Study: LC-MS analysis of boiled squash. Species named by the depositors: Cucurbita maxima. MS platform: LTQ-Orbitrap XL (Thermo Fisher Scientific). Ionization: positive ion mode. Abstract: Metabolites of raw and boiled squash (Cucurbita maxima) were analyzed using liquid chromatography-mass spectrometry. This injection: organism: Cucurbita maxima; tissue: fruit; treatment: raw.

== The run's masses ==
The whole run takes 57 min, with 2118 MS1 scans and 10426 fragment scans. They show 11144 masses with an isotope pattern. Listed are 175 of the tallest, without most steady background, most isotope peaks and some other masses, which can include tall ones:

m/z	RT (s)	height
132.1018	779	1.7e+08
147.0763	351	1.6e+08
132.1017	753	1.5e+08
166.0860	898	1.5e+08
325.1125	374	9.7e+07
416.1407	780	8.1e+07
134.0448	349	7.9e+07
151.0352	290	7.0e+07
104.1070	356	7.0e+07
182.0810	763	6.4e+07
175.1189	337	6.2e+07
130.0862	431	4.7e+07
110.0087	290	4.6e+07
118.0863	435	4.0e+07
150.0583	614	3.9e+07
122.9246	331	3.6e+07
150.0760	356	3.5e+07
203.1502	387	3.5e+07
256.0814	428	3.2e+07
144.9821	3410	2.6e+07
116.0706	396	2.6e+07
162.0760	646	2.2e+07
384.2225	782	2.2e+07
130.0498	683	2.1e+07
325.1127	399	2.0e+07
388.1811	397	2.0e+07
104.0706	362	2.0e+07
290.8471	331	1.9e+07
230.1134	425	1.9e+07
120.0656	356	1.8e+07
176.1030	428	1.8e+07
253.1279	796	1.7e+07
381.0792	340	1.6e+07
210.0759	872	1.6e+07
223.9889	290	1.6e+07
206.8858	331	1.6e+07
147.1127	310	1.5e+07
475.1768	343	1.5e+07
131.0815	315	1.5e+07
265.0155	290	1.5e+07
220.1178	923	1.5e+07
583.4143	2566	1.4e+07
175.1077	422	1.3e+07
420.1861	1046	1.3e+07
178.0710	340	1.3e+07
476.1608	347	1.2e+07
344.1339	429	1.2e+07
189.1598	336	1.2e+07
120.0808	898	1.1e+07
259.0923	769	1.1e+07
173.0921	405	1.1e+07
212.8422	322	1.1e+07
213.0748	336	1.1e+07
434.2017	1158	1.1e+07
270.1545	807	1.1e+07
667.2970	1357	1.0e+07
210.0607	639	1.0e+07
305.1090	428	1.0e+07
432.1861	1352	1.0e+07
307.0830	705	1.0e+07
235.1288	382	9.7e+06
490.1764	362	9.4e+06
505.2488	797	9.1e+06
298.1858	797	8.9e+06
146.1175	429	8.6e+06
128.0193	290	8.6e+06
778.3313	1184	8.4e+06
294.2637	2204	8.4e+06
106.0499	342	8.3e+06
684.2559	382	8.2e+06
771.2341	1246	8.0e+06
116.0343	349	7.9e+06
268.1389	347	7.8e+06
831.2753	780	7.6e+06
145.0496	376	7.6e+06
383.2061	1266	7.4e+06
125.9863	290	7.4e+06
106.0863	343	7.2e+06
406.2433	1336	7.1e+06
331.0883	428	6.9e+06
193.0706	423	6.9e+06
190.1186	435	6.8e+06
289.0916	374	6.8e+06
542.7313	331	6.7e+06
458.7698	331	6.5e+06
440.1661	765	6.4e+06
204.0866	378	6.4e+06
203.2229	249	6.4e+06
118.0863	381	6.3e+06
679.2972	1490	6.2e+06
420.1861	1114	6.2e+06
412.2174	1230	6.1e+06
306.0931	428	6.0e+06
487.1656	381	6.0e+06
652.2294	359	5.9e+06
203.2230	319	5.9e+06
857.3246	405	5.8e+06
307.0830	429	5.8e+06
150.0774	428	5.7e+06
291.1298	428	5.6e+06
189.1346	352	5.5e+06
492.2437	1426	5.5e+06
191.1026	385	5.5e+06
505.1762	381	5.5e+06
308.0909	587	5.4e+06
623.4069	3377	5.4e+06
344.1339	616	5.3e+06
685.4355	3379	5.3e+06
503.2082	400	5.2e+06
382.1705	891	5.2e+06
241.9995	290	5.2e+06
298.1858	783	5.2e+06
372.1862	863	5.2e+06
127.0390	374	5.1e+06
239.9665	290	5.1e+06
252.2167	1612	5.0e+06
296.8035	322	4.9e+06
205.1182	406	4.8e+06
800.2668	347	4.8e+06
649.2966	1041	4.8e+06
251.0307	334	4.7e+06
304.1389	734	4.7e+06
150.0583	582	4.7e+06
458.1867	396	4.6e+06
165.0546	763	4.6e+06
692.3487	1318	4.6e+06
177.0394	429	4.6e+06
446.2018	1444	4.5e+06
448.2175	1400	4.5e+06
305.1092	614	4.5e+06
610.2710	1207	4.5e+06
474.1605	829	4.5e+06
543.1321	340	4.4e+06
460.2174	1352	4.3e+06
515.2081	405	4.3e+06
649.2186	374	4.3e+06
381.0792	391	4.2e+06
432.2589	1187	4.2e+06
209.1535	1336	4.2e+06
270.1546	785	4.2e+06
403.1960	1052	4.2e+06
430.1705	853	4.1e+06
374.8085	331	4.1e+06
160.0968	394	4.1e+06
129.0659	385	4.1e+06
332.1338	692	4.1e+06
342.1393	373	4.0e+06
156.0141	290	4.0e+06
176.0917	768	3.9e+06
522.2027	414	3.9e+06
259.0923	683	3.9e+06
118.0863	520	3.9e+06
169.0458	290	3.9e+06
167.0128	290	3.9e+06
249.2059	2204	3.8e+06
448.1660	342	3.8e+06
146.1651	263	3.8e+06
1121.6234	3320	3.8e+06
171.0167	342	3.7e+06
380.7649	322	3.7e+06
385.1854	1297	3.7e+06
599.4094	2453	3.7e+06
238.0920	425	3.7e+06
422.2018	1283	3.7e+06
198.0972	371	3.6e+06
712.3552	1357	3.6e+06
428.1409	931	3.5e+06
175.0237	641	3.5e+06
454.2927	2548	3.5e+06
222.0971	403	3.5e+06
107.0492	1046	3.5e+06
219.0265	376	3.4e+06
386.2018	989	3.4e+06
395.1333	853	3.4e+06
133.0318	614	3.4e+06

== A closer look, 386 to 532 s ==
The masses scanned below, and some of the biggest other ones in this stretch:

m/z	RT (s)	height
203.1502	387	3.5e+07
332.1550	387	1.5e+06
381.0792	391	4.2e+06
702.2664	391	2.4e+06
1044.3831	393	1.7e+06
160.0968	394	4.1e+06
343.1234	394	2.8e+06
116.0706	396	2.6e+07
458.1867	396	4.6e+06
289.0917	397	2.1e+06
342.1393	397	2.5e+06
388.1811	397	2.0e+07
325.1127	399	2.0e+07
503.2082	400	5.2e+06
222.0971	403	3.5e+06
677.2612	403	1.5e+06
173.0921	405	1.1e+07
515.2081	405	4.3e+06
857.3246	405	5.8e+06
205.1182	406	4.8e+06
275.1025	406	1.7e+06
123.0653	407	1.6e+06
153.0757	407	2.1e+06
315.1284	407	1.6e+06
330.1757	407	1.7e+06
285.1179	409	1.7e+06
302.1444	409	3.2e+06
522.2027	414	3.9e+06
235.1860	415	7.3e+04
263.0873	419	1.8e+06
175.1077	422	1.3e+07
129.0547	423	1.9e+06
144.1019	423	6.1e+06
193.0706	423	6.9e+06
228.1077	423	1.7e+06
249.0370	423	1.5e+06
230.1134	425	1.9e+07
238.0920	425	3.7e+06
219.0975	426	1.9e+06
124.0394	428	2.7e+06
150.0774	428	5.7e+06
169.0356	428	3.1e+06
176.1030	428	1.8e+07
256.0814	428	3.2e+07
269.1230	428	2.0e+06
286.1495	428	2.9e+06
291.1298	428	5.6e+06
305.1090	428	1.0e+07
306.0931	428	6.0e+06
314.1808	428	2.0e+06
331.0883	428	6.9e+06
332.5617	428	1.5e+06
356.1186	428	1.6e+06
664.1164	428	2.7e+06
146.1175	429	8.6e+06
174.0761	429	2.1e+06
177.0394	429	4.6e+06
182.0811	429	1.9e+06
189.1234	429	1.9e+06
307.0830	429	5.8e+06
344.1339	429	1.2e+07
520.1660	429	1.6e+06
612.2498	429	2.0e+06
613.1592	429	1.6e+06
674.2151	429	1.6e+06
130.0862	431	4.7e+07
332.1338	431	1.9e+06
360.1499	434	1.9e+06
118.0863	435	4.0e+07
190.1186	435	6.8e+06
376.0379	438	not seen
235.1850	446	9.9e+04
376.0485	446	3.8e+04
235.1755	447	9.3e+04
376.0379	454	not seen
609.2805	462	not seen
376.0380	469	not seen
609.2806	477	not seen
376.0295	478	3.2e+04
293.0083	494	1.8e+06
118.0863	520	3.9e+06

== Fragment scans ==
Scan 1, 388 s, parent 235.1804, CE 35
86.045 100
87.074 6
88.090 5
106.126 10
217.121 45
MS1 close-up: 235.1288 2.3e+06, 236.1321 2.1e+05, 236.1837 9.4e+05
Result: Best ion formula, uncertain: C14H23N2O+. Much of the strong signal is not assigned to this ion.

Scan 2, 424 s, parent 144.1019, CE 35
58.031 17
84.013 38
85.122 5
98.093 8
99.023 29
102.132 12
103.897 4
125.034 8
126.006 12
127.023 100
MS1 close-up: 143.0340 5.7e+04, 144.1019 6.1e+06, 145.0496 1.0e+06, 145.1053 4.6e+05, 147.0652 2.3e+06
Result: Best ion formula, uncertain: C7H14NO2+. Much of the strong signal is not assigned to this ion.

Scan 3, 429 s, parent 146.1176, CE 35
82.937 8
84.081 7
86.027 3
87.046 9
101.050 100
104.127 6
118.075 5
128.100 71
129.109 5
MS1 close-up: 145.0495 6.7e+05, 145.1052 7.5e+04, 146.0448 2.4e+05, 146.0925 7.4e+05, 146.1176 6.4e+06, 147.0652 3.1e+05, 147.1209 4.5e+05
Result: Best ion formula, uncertain: C7H16NO2+. Much of the strong signal is not assigned to this ion.

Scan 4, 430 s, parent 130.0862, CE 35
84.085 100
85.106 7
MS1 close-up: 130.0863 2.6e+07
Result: Best ion formula, uncertain: C6H12NO2+. A better scan would help confirm this.

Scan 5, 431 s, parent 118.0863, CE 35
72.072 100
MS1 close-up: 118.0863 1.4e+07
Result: Best ion formula, uncertain: C5H12NO2+. A better scan would help confirm this. Much of the strong signal is not assigned to this ion.

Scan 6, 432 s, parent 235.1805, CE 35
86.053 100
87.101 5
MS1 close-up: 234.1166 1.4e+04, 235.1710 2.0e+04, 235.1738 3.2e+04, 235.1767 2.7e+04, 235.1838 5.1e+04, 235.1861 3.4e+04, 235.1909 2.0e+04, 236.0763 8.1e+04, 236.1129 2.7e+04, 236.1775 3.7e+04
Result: Best ion formula, uncertain: C14H23N2O+. Much of the strong signal is not assigned to this ion.

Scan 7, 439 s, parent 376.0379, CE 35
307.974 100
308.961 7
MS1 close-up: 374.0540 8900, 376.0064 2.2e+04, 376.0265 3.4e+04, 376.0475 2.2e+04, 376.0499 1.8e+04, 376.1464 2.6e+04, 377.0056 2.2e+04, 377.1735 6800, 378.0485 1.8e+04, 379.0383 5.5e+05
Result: [M+H]+ of C15H16Cl3N3O2; best candidate, uncertain: Prochloraz, CCCN(CCOc1c(Cl)cc(Cl)cc1Cl)C(=O)n1ccnc1. A better scan would help confirm this. (p = 0.65).
Assigned peaks:
- 307.974 = C10H9Cl3N3O2+ loss of C5H8
Candidates for C15H16Cl3N3O2 [M+H]+, with the chance of each:
- Prochloraz, CCCN(CCOc1c(Cl)cc(Cl)cc1Cl)C(=O)n1ccnc1 65%
- not listed 35%

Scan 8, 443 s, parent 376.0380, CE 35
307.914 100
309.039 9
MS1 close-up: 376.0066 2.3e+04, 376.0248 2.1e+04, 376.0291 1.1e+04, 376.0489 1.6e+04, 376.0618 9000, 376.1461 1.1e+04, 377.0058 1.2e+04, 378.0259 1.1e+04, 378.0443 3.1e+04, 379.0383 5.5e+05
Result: Best ion formula, uncertain: C15H17Cl3N3O2+. A better scan would help confirm this. Much of the strong signal is not assigned to this ion.

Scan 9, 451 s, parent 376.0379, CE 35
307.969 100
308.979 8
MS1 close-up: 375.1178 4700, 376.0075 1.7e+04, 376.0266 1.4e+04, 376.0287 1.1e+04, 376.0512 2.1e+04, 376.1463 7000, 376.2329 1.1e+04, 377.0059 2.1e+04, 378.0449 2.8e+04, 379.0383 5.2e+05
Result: [M+H]+ of C15H16Cl3N3O2; best candidate, uncertain: Prochloraz, CCCN(CCOc1c(Cl)cc(Cl)cc1Cl)C(=O)n1ccnc1. A better scan would help confirm this. (p = 0.69).
Candidates for C15H16Cl3N3O2 [M+H]+, with the chance of each:
- Prochloraz, CCCN(CCOc1c(Cl)cc(Cl)cc1Cl)C(=O)n1ccnc1 69%
- not listed 31%

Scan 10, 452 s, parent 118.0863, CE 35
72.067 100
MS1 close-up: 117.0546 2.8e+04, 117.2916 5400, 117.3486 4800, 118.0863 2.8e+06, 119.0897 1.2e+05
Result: Best ion formula, uncertain: C5H12NO2+. A better scan would help confirm this. Much of the strong signal is not assigned to this ion.

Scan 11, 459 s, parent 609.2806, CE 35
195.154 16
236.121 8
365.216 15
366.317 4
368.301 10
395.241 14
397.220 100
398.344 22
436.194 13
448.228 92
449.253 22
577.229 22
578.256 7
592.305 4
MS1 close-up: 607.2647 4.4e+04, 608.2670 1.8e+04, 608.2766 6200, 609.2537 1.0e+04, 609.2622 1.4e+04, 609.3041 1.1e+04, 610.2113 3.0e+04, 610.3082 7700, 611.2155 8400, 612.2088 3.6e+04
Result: [M+H]+ of C33H40N2O9; best candidate, uncertain: Reserpine, COC(=O)C1C2CC3c4[nH]c5cc(OC)ccc5c4CCN3CC2CC(OC(=O)c2cc(OC)c(OC)c(OC)c2)C1OC. A better scan would help confirm this. (p = 0.51).
Assigned peaks:
- 448.228 = C31H30NO2+
- 436.194 = C22H30NO8+
- 365.216 = C17H33O8+
Candidates for C33H40N2O9 [M+H]+, with the chance of each:
- Reserpine, COC(=O)C1C2CC3c4[nH]c5cc(OC)ccc5c4CCN3CC2CC(OC(=O)c2cc(OC)c(OC)c(OC)c2)C1OC 51%
- Methoserpidine, COC(=O)C1C2CC3c4[nH]c5ccc(OC)cc5c4CCN3CC2CC(OC(=O)c2cc(OC)c(OC)c(OC)c2)C1OC 20%
- not listed 29%

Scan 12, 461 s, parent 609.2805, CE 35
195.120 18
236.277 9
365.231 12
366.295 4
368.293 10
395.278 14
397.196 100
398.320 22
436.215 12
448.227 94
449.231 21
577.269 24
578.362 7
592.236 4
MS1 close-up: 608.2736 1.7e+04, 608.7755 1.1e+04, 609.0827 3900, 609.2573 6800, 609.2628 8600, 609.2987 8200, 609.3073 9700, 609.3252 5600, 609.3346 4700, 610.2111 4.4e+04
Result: [M+H]+ of C33H40N2O9; best candidate, uncertain: Reserpine, COC(=O)C1C2CC3c4[nH]c5cc(OC)ccc5c4CCN3CC2CC(OC(=O)c2cc(OC)c(OC)c(OC)c2)C1OC. A better scan would help confirm this. (p = 0.58).
Assigned peaks:
- 448.227 = C31H30NO2+
- 436.215 = C26H30NO5+
Candidates for C33H40N2O9 [M+H]+, with the chance of each:
- Reserpine, COC(=O)C1C2CC3c4[nH]c5cc(OC)ccc5c4CCN3CC2CC(OC(=O)c2cc(OC)c(OC)c(OC)c2)C1OC 58%
- Methoserpidine, COC(=O)C1C2CC3c4[nH]c5ccc(OC)cc5c4CCN3CC2CC(OC(=O)c2cc(OC)c(OC)c(OC)c2)C1OC 11%
- not listed 31%

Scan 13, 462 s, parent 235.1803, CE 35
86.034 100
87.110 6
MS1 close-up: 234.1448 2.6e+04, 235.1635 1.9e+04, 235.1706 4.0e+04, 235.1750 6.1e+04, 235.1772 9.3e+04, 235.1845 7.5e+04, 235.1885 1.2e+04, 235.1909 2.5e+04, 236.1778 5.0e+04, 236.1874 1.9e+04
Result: Best ion formula, uncertain: C14H23N2O+. Much of the strong signal is not assigned to this ion.

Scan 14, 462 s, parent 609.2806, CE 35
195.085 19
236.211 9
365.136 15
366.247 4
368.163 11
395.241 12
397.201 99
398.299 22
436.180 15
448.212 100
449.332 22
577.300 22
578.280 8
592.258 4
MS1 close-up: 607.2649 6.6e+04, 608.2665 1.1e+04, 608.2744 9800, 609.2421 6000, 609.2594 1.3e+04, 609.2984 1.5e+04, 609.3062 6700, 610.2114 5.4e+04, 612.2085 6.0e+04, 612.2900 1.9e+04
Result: [M+H]+ of C33H40N2O9; best candidate, uncertain: Reserpine, COC(=O)C1C2CC3c4[nH]c5cc(OC)ccc5c4CCN3CC2CC(OC(=O)c2cc(OC)c(OC)c(OC)c2)C1OC. A better scan would help confirm this. (p = 0.52).
Assigned peaks:
- 448.212 = C27H30NO5+
- 368.163 = C25H22NO2+
- 195.085 = C7H15O6+
Candidates for C33H40N2O9 [M+H]+, with the chance of each:
- Reserpine, COC(=O)C1C2CC3c4[nH]c5cc(OC)ccc5c4CCN3CC2CC(OC(=O)c2cc(OC)c(OC)c(OC)c2)C1OC 52%
- Methoserpidine, COC(=O)C1C2CC3c4[nH]c5ccc(OC)cc5c4CCN3CC2CC(OC(=O)c2cc(OC)c(OC)c(OC)c2)C1OC 20%
- not listed 28%

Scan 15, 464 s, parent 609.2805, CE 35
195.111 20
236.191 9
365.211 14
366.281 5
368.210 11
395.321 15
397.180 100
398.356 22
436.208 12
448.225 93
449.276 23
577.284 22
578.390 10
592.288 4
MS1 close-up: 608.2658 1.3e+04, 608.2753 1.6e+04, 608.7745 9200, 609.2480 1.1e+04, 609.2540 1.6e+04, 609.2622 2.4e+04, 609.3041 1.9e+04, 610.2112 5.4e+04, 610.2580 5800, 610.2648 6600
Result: [M+H]+ of C33H40N2O9; best candidate, uncertain: Reserpine, COC(=O)C1C2CC3c4[nH]c5cc(OC)ccc5c4CCN3CC2CC(OC(=O)c2cc(OC)c(OC)c(OC)c2)C1OC. A better scan would help confirm this. (p = 0.51).
Assigned peaks:
- 448.225 = C31H30NO2+
- 366.281 = C25H36NO+
- 195.111 = C10H15N2O2+
Candidates for C33H40N2O9 [M+H]+, with the chance of each:
- Reserpine, COC(=O)C1C2CC3c4[nH]c5cc(OC)ccc5c4CCN3CC2CC(OC(=O)c2cc(OC)c(OC)c(OC)c2)C1OC 51%
- Methoserpidine, COC(=O)C1C2CC3c4[nH]c5ccc(OC)cc5c4CCN3CC2CC(OC(=O)c2cc(OC)c(OC)c(OC)c2)C1OC 17%
- not listed 32%

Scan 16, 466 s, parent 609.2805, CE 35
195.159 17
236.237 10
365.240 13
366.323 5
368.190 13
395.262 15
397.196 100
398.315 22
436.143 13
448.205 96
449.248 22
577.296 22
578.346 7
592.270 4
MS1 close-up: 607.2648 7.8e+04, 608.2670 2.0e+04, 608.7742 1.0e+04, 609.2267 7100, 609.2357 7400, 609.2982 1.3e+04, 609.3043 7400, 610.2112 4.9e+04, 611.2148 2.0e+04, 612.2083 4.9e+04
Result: [M+H]+ of C33H40N2O9; best candidate, uncertain: Reserpine, COC(=O)C1C2CC3c4[nH]c5cc(OC)ccc5c4CCN3CC2CC(OC(=O)c2cc(OC)c(OC)c(OC)c2)C1OC. A better scan would help confirm this. (p = 0.51).
Assigned peaks:
- 436.143 = C24H22NO7+
- 368.190 = C15H30NO9+
- 236.237 = C16H30N+
Candidates for C33H40N2O9 [M+H]+, with the chance of each:
- Reserpine, COC(=O)C1C2CC3c4[nH]c5cc(OC)ccc5c4CCN3CC2CC(OC(=O)c2cc(OC)c(OC)c(OC)c2)C1OC 51%
- Methoserpidine, COC(=O)C1C2CC3c4[nH]c5ccc(OC)cc5c4CCN3CC2CC(OC(=O)c2cc(OC)c(OC)c(OC)c2)C1OC 20%
- not listed 29%

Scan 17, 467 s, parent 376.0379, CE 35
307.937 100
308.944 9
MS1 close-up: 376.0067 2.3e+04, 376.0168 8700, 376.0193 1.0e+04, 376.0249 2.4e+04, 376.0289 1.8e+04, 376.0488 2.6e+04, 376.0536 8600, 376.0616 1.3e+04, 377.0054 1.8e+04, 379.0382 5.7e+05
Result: Best ion formula, uncertain: C15H17Cl3N3O2+. A better scan would help confirm this. Much of the strong signal is not assigned to this ion.

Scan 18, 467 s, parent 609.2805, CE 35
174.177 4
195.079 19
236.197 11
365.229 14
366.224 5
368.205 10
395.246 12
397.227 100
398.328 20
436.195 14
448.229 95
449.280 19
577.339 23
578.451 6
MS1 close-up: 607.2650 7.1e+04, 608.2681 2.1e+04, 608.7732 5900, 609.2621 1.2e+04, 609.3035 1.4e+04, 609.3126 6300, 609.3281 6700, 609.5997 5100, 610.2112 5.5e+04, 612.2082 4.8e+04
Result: [M+H]+ of C33H40N2O9; best candidate, uncertain: Reserpine, COC(=O)C1C2CC3c4[nH]c5cc(OC)ccc5c4CCN3CC2CC(OC(=O)c2cc(OC)c(OC)c(OC)c2)C1OC. A better scan would help confirm this. (p = 0.51).
Assigned peaks:
- 449.280 = C28H37N2O3+
- 436.195 = C22H30NO8+
- 397.227 = C27H29N2O+
- 366.224 = C27H28N+
- 195.079 = C14H11O+
Candidates for C33H40N2O9 [M+H]+, with the chance of each:
- Reserpine, COC(=O)C1C2CC3c4[nH]c5cc(OC)ccc5c4CCN3CC2CC(OC(=O)c2cc(OC)c(OC)c(OC)c2)C1OC 51%
- Methoserpidine, COC(=O)C1C2CC3c4[nH]c5ccc(OC)cc5c4CCN3CC2CC(OC(=O)c2cc(OC)c(OC)c(OC)c2)C1OC 12%
- not listed 37%

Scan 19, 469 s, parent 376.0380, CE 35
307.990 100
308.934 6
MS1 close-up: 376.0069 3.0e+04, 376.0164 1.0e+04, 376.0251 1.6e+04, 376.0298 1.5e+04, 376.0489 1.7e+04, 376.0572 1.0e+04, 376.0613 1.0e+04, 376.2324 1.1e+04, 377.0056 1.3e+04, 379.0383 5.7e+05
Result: Likely Prochloraz, CCCN(CCOc1c(Cl)cc(Cl)cc1Cl)C(=O)n1ccnc1 (C15H16Cl3N3O2, [M+H]+). A better scan would help confirm this. (p = 0.83).
Candidates for C15H16Cl3N3O2 [M+H]+, with the chance of each:
- Prochloraz, CCCN(CCOc1c(Cl)cc(Cl)cc1Cl)C(=O)n1ccnc1 83%
- not listed 17%

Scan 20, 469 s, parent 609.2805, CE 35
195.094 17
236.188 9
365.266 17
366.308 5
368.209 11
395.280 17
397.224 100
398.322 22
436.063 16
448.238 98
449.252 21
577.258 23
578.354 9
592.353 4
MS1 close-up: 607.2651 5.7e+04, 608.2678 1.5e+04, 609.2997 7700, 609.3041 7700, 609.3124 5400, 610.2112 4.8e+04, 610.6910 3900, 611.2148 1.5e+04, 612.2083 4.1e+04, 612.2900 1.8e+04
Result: [M+H]+ of C33H40N2O9; best candidate, uncertain: Reserpine, COC(=O)C1C2CC3c4[nH]c5cc(OC)ccc5c4CCN3CC2CC(OC(=O)c2cc(OC)c(OC)c(OC)c2)C1OC. A better scan would help confirm this. (p = 0.51).
Assigned peaks:
- 577.258 = C32H37N2O8+ loss of CH4O
- 368.209 = C19H30NO6+
Candidates for C33H40N2O9 [M+H]+, with the chance of each:
- Reserpine, COC(=O)C1C2CC3c4[nH]c5cc(OC)ccc5c4CCN3CC2CC(OC(=O)c2cc(OC)c(OC)c(OC)c2)C1OC 51%
- Methoserpidine, COC(=O)C1C2CC3c4[nH]c5ccc(OC)cc5c4CCN3CC2CC(OC(=O)c2cc(OC)c(OC)c(OC)c2)C1OC 17%
- not listed 32%

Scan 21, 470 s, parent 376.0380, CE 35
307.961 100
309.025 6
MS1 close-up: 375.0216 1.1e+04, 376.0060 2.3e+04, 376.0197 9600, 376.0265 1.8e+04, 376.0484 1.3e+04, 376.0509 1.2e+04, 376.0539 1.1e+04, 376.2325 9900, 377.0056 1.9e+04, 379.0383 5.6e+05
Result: Best ion formula, uncertain: C15H17Cl3N3O2+. A better scan would help confirm this. Much of the strong signal is not assigned to this ion.

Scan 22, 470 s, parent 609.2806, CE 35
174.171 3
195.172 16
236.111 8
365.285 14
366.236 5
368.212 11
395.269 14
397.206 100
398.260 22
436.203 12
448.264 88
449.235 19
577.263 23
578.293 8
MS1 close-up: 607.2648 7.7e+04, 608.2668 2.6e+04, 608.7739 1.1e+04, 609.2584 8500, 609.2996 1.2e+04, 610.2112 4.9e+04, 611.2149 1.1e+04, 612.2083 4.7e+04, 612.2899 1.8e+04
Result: [M+H]+ of C33H40N2O9; best candidate, uncertain: Reserpine, COC(=O)C1C2CC3c4[nH]c5cc(OC)ccc5c4CCN3CC2CC(OC(=O)c2cc(OC)c(OC)c(OC)c2)C1OC. (p = 0.56).
Assigned peaks:
- 448.264 = C32H34NO+
- 395.269 = C25H35N2O2+
- 365.285 = C26H37O+
- 236.111 = C9H18NO6+
Candidates for C33H40N2O9 [M+H]+, with the chance of each:
- Reserpine, COC(=O)C1C2CC3c4[nH]c5cc(OC)ccc5c4CCN3CC2CC(OC(=O)c2cc(OC)c(OC)c(OC)c2)C1OC 56%
- Methoserpidine, COC(=O)C1C2CC3c4[nH]c5ccc(OC)cc5c4CCN3CC2CC(OC(=O)c2cc(OC)c(OC)c(OC)c2)C1OC 5%
- not listed 39%

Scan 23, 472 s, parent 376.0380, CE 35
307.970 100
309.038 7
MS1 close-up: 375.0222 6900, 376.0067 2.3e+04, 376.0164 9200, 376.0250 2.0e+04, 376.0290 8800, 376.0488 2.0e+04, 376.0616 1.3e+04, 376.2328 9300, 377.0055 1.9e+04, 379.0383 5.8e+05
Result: Best ion formula, uncertain: C15H17Cl3N3O2+. A better scan would help confirm this. Much of the strong signal is not assigned to this ion.

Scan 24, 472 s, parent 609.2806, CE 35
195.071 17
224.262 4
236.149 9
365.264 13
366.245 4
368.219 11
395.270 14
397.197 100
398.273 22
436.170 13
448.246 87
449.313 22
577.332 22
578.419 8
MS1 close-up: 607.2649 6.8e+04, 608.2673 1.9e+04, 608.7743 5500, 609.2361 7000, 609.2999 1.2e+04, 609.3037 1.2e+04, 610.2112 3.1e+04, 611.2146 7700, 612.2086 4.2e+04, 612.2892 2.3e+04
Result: [M+H]+ of C33H40N2O9; best candidate, uncertain: Reserpine, COC(=O)C1C2CC3c4[nH]c5cc(OC)ccc5c4CCN3CC2CC(OC(=O)c2cc(OC)c(OC)c(OC)c2)C1OC. A better scan would help confirm this. (p = 0.52).
Assigned peaks:
- 448.246 = C28H34NO4+
- 236.149 = C10H22NO5+
Candidates for C33H40N2O9 [M+H]+, with the chance of each:
- Reserpine, COC(=O)C1C2CC3c4[nH]c5cc(OC)ccc5c4CCN3CC2CC(OC(=O)c2cc(OC)c(OC)c(OC)c2)C1OC 52%
- Methoserpidine, COC(=O)C1C2CC3c4[nH]c5ccc(OC)cc5c4CCN3CC2CC(OC(=O)c2cc(OC)c(OC)c(OC)c2)C1OC 5%
- not listed 43%

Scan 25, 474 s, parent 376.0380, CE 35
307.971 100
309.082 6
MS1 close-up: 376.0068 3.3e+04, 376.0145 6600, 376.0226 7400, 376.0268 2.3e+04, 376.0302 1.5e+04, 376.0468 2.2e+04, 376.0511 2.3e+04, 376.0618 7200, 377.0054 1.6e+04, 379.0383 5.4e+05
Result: Best ion formula, uncertain: C15H17Cl3N3O2+. A better scan would help confirm this. Much of the strong signal is not assigned to this ion.

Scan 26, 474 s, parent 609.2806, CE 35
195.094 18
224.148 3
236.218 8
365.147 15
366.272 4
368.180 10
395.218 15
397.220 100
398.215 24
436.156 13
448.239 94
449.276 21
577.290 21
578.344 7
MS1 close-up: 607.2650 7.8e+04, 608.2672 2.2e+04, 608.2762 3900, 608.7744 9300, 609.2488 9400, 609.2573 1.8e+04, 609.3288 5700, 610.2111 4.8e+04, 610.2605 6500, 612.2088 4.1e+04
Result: [M+H]+ of C33H40N2O9; best candidate, uncertain: Reserpine, COC(=O)C1C2CC3c4[nH]c5cc(OC)ccc5c4CCN3CC2CC(OC(=O)c2cc(OC)c(OC)c(OC)c2)C1OC. (p = 0.56).
Assigned peaks:
- 436.156 = C21H26NO9+
Candidates for C33H40N2O9 [M+H]+, with the chance of each:
- Reserpine, COC(=O)C1C2CC3c4[nH]c5cc(OC)ccc5c4CCN3CC2CC(OC(=O)c2cc(OC)c(OC)c(OC)c2)C1OC 56%
- Methoserpidine, COC(=O)C1C2CC3c4[nH]c5ccc(OC)cc5c4CCN3CC2CC(OC(=O)c2cc(OC)c(OC)c(OC)c2)C1OC 20%
- not listed 24%

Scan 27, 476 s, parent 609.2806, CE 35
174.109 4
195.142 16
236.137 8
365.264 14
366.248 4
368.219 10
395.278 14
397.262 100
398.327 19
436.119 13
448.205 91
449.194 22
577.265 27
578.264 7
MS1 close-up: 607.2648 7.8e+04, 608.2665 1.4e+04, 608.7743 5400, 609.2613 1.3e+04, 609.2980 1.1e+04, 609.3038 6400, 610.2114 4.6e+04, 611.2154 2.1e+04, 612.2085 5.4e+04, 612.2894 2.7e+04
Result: [M+H]+ of C33H40N2O9; best candidate, uncertain: Reserpine, COC(=O)C1C2CC3c4[nH]c5cc(OC)ccc5c4CCN3CC2CC(OC(=O)c2cc(OC)c(OC)c(OC)c2)C1OC. (p = 0.62).
Candidates for C33H40N2O9 [M+H]+, with the chance of each:
- Reserpine, COC(=O)C1C2CC3c4[nH]c5cc(OC)ccc5c4CCN3CC2CC(OC(=O)c2cc(OC)c(OC)c(OC)c2)C1OC 62%
- not listed 38%

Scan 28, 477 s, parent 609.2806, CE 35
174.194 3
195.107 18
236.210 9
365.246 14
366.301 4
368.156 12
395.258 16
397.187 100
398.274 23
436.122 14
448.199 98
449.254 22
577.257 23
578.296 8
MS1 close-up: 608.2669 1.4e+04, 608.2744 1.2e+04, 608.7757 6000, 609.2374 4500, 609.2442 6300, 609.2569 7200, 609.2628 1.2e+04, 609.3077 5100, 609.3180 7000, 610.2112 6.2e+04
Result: [M+H]+ of C33H40N2O9; best candidate, uncertain: Reserpine, COC(=O)C1C2CC3c4[nH]c5cc(OC)ccc5c4CCN3CC2CC(OC(=O)c2cc(OC)c(OC)c(OC)c2)C1OC. A better scan would help confirm this. (p = 0.52).
Assigned peaks:
- 577.257 = C32H37N2O8+ loss of CH4O
- 449.254 = C25H37O7+
Candidates for C33H40N2O9 [M+H]+, with the chance of each:
- Reserpine, COC(=O)C1C2CC3c4[nH]c5cc(OC)ccc5c4CCN3CC2CC(OC(=O)c2cc(OC)c(OC)c(OC)c2)C1OC 52%
- Methoserpidine, COC(=O)C1C2CC3c4[nH]c5ccc(OC)cc5c4CCN3CC2CC(OC(=O)c2cc(OC)c(OC)c(OC)c2)C1OC 14%
- not listed 34%

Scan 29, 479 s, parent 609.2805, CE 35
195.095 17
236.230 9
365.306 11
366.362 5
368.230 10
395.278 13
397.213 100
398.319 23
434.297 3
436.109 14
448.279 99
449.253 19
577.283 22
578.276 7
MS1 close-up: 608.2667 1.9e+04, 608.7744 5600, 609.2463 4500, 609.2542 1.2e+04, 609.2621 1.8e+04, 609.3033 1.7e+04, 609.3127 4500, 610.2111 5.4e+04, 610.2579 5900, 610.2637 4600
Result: [M+H]+ of C33H40N2O9; best candidate, uncertain: Reserpine, COC(=O)C1C2CC3c4[nH]c5cc(OC)ccc5c4CCN3CC2CC(OC(=O)c2cc(OC)c(OC)c(OC)c2)C1OC.

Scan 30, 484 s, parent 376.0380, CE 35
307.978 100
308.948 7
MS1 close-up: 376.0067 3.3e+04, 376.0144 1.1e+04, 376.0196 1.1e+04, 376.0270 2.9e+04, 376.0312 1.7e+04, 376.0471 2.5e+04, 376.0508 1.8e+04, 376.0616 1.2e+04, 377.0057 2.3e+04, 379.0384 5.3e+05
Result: Best ion formula, uncertain: C15H17Cl3N3O2+. A better scan would help confirm this.

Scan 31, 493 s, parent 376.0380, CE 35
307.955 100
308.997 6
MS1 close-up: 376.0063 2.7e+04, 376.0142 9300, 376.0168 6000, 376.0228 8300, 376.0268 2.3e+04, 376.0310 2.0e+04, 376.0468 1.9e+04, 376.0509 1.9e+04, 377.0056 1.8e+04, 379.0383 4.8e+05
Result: Composition C15H17Cl3N3O2+; not identified further. A better scan would help confirm this. Much of the strong signal is not assigned to this ion.

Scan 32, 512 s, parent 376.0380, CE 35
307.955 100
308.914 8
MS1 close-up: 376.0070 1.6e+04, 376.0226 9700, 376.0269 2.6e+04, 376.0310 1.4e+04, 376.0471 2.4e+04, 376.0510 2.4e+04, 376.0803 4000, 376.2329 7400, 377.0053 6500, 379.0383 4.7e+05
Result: Composition C15H17Cl3N3O2+; not identified further. A better scan would help confirm this. Much of the strong signal is not assigned to this ion.

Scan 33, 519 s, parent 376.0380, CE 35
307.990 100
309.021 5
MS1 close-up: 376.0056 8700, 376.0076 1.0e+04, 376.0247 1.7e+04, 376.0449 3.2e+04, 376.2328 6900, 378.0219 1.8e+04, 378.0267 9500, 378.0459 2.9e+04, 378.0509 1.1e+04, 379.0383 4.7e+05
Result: [M+H]+ of C15H16Cl3N3O2; a weak lead is Prochloraz, CCCN(CCOc1c(Cl)cc(Cl)cc1Cl)C(=O)n1ccnc1 or something close to it. (p = 0.61).
Assigned peaks:
- 309.021 = C13H16Cl3O2+ loss of C2HN3
Candidates for C15H16Cl3N3O2 [M+H]+, with the chance of each:
- Prochloraz, CCCN(CCOc1c(Cl)cc(Cl)cc1Cl)C(=O)n1ccnc1 47%
- not listed 53%

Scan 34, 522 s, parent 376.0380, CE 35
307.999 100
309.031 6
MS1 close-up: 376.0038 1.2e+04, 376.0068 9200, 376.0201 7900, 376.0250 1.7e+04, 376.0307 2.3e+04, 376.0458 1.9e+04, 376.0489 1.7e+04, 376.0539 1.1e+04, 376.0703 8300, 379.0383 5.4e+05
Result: [M+H]+ of C15H16Cl3N3O2: Prochloraz, CCCN(CCOc1c(Cl)cc(Cl)cc1Cl)C(=O)n1ccnc1, or an isomer much like it. (p = 1.00).
Assigned peaks:
- 309.031 = C12H16Cl3N2O+ loss of C3HNO
- 307.999 = C12H13Cl3NO2+ loss of C3H4N2
Candidates for C15H16Cl3N3O2 [M+H]+, with the chance of each:
- Prochloraz, CCCN(CCOc1c(Cl)cc(Cl)cc1Cl)C(=O)n1ccnc1 37%
- not listed 63%

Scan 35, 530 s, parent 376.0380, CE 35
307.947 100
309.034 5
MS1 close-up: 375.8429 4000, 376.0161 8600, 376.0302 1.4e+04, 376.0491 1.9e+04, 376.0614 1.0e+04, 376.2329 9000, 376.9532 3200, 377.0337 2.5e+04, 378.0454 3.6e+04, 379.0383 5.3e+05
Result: Composition C15H17Cl3N3O2+; not identified further. A better scan would help confirm this. Much of the strong signal is not assigned to this ion.

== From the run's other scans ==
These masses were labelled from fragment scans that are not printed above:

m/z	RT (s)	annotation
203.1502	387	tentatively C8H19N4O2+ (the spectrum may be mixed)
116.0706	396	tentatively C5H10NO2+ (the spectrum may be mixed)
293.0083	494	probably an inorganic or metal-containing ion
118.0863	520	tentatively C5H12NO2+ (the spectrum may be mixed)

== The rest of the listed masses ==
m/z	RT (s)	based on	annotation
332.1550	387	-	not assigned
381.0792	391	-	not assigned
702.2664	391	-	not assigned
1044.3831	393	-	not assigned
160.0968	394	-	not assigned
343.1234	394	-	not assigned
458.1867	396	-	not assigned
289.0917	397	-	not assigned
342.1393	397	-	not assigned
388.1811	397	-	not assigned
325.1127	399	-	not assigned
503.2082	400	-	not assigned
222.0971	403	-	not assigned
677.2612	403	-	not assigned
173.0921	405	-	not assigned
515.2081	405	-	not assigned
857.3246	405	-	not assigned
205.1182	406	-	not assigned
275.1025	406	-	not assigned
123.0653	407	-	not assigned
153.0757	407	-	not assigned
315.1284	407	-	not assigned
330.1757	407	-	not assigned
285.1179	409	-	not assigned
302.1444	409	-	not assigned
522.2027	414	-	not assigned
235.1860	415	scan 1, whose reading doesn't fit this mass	not assigned
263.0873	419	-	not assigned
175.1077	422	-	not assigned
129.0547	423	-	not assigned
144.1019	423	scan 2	tentatively C7H14NO2+ (the spectrum may be mixed)
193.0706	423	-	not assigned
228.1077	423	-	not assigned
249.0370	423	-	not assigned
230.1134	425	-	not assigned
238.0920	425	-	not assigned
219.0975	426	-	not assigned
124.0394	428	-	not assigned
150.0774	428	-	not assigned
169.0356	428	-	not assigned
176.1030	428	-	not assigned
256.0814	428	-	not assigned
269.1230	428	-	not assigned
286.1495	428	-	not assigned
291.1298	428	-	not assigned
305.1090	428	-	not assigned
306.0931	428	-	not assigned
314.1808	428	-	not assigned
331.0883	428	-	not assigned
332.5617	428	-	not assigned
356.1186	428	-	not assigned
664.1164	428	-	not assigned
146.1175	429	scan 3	tentatively C7H16NO2+ (the spectrum may be mixed)
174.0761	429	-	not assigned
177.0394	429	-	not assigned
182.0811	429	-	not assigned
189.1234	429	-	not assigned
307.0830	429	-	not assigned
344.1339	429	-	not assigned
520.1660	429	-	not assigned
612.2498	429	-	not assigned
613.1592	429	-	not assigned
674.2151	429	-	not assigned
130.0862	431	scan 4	tentatively C6H12NO2+
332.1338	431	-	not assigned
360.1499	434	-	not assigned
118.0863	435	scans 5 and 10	tentatively C5H12NO2+ (the spectrum may be mixed)
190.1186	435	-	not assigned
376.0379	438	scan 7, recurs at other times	tentatively Prochloraz, C15H16Cl3N3O2 [M+H]+ (not in the survey scan, so doubtful) (perhaps background, or a peak's tail)
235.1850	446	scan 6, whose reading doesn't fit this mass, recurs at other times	not assigned (perhaps background, or a peak's tail)
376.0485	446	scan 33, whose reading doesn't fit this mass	not assigned
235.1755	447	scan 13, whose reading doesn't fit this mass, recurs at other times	not assigned (perhaps background, or a peak's tail)
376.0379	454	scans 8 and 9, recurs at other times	tentatively Prochloraz, C15H16Cl3N3O2 [M+H]+ (not in the survey scan, so doubtful) (perhaps background, or a peak's tail)
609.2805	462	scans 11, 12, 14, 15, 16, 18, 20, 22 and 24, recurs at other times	tentatively Reserpine, C33H40N2O9 [M+H]+, often an added standard (not in the survey scan, so doubtful) (perhaps background, or a peak's tail)
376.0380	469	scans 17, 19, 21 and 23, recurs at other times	likely Prochloraz, C15H16Cl3N3O2 [M+H]+ (not in the survey scan, so doubtful) (perhaps background, or a peak's tail)
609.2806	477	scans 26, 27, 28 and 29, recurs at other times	tentatively Reserpine, C33H40N2O9 [M+H]+, often an added standard (not in the survey scan, so doubtful) (perhaps background, or a peak's tail)
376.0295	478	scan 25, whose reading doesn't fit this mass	not assigned